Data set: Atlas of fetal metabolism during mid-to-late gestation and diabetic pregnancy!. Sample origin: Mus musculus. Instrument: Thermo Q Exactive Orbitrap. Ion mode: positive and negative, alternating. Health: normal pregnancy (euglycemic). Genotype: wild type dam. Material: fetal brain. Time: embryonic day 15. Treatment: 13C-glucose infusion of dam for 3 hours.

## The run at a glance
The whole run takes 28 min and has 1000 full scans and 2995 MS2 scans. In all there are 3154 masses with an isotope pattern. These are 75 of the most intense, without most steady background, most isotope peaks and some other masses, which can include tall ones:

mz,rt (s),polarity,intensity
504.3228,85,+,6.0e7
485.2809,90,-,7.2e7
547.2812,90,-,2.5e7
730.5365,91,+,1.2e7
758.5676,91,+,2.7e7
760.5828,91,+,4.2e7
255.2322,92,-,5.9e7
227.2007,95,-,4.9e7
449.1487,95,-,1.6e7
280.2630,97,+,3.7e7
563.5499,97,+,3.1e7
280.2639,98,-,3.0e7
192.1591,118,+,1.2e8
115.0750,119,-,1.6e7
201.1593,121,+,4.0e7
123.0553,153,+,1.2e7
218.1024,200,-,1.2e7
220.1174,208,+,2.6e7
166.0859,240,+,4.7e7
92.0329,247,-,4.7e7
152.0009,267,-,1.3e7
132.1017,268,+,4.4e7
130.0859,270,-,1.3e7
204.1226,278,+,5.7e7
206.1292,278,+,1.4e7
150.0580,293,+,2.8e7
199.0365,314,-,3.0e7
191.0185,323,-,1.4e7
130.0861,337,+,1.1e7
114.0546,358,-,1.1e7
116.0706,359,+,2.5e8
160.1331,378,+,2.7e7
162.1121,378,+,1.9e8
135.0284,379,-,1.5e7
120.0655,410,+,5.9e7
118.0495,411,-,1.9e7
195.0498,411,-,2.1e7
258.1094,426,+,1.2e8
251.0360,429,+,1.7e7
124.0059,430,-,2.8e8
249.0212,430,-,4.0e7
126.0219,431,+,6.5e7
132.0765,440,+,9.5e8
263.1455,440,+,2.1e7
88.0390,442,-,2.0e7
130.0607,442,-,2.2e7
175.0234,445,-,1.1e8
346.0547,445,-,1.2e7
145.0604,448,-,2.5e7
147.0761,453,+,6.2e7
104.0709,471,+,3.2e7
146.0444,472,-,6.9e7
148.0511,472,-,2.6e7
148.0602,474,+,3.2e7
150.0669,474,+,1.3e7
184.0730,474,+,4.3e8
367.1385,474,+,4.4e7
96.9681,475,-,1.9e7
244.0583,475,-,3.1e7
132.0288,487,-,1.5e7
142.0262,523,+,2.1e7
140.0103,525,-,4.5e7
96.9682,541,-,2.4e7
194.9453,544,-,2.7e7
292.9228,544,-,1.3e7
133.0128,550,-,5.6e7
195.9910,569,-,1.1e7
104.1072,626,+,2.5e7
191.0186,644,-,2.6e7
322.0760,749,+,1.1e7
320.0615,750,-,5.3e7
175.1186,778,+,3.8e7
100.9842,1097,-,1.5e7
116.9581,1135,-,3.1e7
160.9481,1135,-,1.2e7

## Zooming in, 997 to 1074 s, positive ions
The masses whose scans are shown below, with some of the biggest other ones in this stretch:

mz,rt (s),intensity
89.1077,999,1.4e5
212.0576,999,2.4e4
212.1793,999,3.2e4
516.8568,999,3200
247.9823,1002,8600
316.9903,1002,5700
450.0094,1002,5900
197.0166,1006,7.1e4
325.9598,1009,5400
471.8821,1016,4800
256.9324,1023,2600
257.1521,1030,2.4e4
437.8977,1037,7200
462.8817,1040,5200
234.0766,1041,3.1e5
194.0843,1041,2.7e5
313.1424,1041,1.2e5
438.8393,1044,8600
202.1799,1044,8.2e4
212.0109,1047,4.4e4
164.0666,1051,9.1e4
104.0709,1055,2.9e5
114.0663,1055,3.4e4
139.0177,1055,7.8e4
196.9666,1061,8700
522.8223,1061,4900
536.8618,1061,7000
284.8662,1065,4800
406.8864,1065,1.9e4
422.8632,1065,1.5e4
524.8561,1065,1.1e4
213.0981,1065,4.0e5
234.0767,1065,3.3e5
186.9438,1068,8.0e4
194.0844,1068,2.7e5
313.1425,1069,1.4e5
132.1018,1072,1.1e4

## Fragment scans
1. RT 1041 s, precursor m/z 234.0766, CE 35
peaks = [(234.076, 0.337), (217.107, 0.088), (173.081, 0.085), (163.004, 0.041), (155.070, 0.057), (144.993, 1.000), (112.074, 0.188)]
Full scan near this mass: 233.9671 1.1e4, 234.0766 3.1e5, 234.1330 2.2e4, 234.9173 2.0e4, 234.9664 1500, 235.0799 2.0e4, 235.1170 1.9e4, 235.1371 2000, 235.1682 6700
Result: [M+Na]+ of C7H17NO4S; best candidate, uncertain: C[N+](C)(CCO)CCCS(=O)(=O)[O-]. Estimated probability 0.59. Class: Organic sulfonic acids and derivatives.
Fragment ions: 112.074: C4H11NNaO+ (C3H6O3S lost); 144.993: C3H6NaO3S+ (C4H11NO lost); 163.004: C3H8NaO4S+ (C4H9N lost); 234.076: precursor
Possible structures for C7H17NO4S [M+Na]+ (probability): C[N+](C)(CCO)CCCS(=O)(=O)[O-] 0.59; none of these 0.41

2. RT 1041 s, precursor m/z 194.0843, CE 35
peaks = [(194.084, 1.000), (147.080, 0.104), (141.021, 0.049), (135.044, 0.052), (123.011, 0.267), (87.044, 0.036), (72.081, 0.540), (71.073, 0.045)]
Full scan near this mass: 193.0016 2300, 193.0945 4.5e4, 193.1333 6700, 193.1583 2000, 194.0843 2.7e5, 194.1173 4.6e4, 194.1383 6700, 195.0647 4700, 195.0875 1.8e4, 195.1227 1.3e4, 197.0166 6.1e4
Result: Ion formula probably C7H16NO3S+. Estimated probability 0.77.
Fragment ions: 72.081: C4H10N+ (C3H6O3S lost); 87.044: C4H7O2+ (C3H9NOS lost); 123.011: C3H7O3S+ (C4H9N lost); 194.084: precursor

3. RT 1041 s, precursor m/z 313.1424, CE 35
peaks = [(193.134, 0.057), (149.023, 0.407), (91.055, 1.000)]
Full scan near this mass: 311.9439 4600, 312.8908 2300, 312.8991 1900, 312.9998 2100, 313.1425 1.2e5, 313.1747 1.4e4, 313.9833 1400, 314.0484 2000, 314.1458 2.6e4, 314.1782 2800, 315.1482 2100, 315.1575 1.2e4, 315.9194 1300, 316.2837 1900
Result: [M+H]+ of C19H20O4; probably Benzyl butyl phthalate, CCCCOC(=O)c1ccccc1C(=O)OCc1ccccc1 or a near isomer. Estimated probability 0.86. Class: Benzene and substituted derivatives.
Fragment ions: 91.055: C7H7+; 149.023: C8H5O3+ (C11H16O lost)

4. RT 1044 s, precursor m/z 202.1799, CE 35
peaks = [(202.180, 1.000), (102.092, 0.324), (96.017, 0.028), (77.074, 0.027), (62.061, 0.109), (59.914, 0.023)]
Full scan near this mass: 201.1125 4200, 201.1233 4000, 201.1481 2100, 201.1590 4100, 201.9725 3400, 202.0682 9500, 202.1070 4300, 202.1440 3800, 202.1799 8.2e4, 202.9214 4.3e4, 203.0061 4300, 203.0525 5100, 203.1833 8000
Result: [M+H]+ of C11H23NO2, probably 4-Hydroxy-1-(2-hydroxyethyl)-2,2,6,6-tetramethylpiperidine, CC1(C)CC(O)CC(C)(C)N1CCO. Estimated probability 0.77.
Fragment ions: 62.061: C2H8NO+ (C9H16O lost); 102.092: C5H12NO+ (C6H12O lost); 202.180: precursor
Possible structures for C11H23NO2 [M+H]+ (probability): 4-Hydroxy-1-(2-hydroxyethyl)-2,2,6,6-tetramethylpiperidine, CC1(C)CC(O)CC(C)(C)N1CCO 0.77; none of these 0.23

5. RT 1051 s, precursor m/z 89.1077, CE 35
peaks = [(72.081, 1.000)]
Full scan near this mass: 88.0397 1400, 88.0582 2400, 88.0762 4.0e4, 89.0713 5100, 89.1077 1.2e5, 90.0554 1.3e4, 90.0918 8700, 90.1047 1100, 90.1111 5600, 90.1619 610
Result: [M+H]+ of C4H12N2, probably Putrescine, NCCCCN. Estimated probability 0.90. Class: Organonitrogen compounds.
Fragment ions: 72.081: C4H10N+ (NH3 lost)
Possible structures for C4H12N2 [M+H]+ (probability): Putrescine, NCCCCN 0.90; none of these 0.10

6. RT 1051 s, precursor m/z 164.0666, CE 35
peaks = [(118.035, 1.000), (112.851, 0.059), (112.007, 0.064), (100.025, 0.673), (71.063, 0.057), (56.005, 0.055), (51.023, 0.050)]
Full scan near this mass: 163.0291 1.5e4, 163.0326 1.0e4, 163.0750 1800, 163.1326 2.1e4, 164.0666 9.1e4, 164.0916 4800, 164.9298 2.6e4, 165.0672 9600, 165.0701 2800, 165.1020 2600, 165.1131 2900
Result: Likely magnesium adduct ion: MgC6H10N3O+. A better scan would help confirm this. Estimated probability 0.86.

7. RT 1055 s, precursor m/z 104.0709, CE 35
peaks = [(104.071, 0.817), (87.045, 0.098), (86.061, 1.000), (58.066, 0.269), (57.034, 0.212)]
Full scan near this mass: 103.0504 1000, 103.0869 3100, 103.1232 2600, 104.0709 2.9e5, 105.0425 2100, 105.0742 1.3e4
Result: [M+H]+ of C4H9NO2; best candidate, uncertain: 3-aminoisobutanoic acid, CC(CN)C(=O)O. Estimated probability 0.62.
Fragment ions: 57.034: C3H5O+ (CH5NO lost); 58.066: C3H8N+ (CH2O2 lost); 86.061: C4H8NO+ (H2O lost); 87.045: C4H7O2+ (NH3 lost); 104.071: precursor
Possible structures for C4H9NO2 [M+H]+ (probability): 3-aminoisobutanoic acid, CC(CN)C(=O)O 0.62; none of these 0.38

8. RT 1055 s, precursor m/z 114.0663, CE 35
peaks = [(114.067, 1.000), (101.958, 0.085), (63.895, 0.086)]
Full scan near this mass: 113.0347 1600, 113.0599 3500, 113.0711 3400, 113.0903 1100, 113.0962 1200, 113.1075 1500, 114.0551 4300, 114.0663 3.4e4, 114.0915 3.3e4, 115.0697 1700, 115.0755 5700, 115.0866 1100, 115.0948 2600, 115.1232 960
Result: The ion is C4H8N3O+. A better scan would help confirm this. The spectrum may be mixed.

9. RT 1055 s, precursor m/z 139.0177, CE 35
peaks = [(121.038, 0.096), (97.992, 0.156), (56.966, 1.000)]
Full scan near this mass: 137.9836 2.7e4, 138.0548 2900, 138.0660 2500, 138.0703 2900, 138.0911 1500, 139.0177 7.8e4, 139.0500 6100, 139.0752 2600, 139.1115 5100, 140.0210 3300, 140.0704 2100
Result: Likely calcium adduct ion: CaC4H7N2O+. A better scan would help confirm this. Estimated probability 0.90.

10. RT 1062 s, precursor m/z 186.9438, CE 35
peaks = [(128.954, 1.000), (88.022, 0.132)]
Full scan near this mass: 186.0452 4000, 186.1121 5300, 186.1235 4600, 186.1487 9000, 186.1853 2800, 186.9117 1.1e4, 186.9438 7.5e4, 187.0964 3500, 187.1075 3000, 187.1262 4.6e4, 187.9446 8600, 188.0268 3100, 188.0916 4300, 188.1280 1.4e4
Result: Reads as inorganic or metal-containing ion. Estimated probability 0.80.

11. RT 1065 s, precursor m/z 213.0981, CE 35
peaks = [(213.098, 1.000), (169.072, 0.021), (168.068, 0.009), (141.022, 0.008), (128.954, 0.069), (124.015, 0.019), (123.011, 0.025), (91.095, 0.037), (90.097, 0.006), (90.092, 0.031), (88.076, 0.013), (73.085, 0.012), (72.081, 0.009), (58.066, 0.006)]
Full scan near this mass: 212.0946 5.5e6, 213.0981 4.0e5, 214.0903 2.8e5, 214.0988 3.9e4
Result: The ion is C7H18NO4S+. What was isolated is the M+1 isotope of that ion.

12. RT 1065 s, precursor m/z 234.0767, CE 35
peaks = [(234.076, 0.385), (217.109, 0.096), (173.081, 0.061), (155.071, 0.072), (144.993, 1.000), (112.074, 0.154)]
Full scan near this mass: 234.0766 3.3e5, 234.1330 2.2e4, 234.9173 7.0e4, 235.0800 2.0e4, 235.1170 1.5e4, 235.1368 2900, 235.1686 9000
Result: [M+Na]+ of C7H17NO4S; best candidate, uncertain: C[N+](C)(CCO)CCCS(=O)(=O)[O-]. Estimated probability 0.59. Class: Organic sulfonic acids and derivatives.
Fragment ions: 112.074: C4H11NNaO+ (C3H6O3S lost); 144.993: C3H6NaO3S+ (C4H11NO lost); 234.076: precursor
Possible structures for C7H17NO4S [M+Na]+ (probability): C[N+](C)(CCO)CCCS(=O)(=O)[O-] 0.59; none of these 0.41

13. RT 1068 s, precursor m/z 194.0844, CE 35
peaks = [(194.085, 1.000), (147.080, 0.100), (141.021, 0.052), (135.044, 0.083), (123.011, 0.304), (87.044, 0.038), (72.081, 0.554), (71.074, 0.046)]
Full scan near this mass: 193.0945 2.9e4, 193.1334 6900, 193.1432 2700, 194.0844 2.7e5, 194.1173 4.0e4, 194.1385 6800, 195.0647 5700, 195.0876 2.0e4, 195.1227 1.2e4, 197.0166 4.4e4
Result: Ion formula probably C7H16NO3S+. Estimated probability 0.77.
Fragment ions: 72.081: C4H10N+ (C3H6O3S lost); 87.044: C4H7O2+ (C3H9NOS lost); 123.011: C3H7O3S+ (C4H9N lost); 194.085: precursor

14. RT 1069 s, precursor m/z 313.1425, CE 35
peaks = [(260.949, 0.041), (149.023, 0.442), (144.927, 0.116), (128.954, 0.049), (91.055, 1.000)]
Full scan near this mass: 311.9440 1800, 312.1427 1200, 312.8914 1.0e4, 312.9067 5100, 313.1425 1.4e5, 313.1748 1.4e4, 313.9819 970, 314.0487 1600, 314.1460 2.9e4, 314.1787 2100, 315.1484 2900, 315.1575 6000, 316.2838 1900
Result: [M+H]+ of C19H20O4; probably Benzyl butyl phthalate, CCCCOC(=O)c1ccccc1C(=O)OCc1ccccc1 or a near isomer. Estimated probability 0.85. Class: Benzene and substituted derivatives.
Fragment ions: 91.055: C7H7+; 149.023: C8H5O3+ (C11H16O lost)

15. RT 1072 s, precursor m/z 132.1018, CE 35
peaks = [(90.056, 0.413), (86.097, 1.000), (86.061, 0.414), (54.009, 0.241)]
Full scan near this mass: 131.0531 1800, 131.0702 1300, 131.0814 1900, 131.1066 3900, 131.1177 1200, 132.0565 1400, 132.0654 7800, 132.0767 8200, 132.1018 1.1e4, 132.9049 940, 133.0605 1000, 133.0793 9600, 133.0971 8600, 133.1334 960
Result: Likely formula C6H13NO2 ([M+H]+, ion C6H14NO2+). Estimated probability 0.86. Class: Carboxylic acids and derivatives. The spectrum may be mixed.
Fragment ions: 86.097: C5H12N+ (CH2O2 lost); 90.056: C3H8NO2+ (C3H6 lost)
Possible structures for C6H13NO2 [M+H]+ (probability): 2-(propylamino)propanoic acid, CCCNC(C)C(=O)O 0.19; Leucine, CC(C)CC(N)C(=O)O 0.03; none of these 0.78

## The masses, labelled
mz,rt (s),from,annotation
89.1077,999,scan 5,"likely Putrescine, C4H12N2 [M+H]+"
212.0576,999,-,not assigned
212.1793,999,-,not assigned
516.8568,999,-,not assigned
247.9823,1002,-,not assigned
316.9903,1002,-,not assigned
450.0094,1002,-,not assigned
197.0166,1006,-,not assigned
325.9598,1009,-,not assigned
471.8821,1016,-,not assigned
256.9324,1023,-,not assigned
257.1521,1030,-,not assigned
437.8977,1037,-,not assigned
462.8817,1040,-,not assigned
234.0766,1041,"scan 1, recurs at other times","tentatively C[N+](C)(CCO)CCCS(=O)(=O)[O-], C7H17NO4S [M+Na]+, usually a lab contaminant (perhaps background, or a peak's tail)"
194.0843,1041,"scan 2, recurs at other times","tentatively C7H16NO3S+ (perhaps background, or a peak's tail)"
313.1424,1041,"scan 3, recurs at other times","likely Benzyl butyl phthalate or an isomer, C19H20O4 [M+H]+, usually a lab contaminant (perhaps background, or a peak's tail)"
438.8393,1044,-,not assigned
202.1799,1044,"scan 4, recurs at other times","likely 4-Hydroxy-1-(2-hydroxyethyl)-2,2,6,6-tetramethylpiperidine, C11H23NO2 [M+H]+, usually a lab contaminant (perhaps background, or a peak's tail)"
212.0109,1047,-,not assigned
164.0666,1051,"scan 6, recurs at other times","probably a magnesium adduct ion (perhaps background, or a peak's tail)"
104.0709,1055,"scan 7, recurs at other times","tentatively 3-aminoisobutanoic acid, C4H9NO2 [M+H]+ (perhaps background, or a peak's tail)"
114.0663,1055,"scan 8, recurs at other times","probably C4H8N3O+ (the spectrum may be mixed) (perhaps background, or a peak's tail)"
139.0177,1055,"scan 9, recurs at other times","probably a calcium adduct ion (perhaps background, or a peak's tail)"
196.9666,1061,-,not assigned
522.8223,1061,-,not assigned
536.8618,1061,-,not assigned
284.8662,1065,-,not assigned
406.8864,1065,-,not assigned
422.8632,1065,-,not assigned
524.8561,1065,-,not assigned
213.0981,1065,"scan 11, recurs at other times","perhaps an isotope peak of C7H18NO4S+ (perhaps background, or a peak's tail)"
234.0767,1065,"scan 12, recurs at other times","tentatively C[N+](C)(CCO)CCCS(=O)(=O)[O-], C7H17NO4S [M+Na]+, usually a lab contaminant (perhaps background, or a peak's tail)"
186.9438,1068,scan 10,probably an inorganic or metal-containing ion
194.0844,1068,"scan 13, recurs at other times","tentatively C7H16NO3S+ (perhaps background, or a peak's tail)"
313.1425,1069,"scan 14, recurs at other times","likely Benzyl butyl phthalate or an isomer, C19H20O4 [M+H]+, usually a lab contaminant (perhaps background, or a peak's tail)"
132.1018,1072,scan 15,probably C6H13NO2 [M+H]+ (the spectrum may be mixed)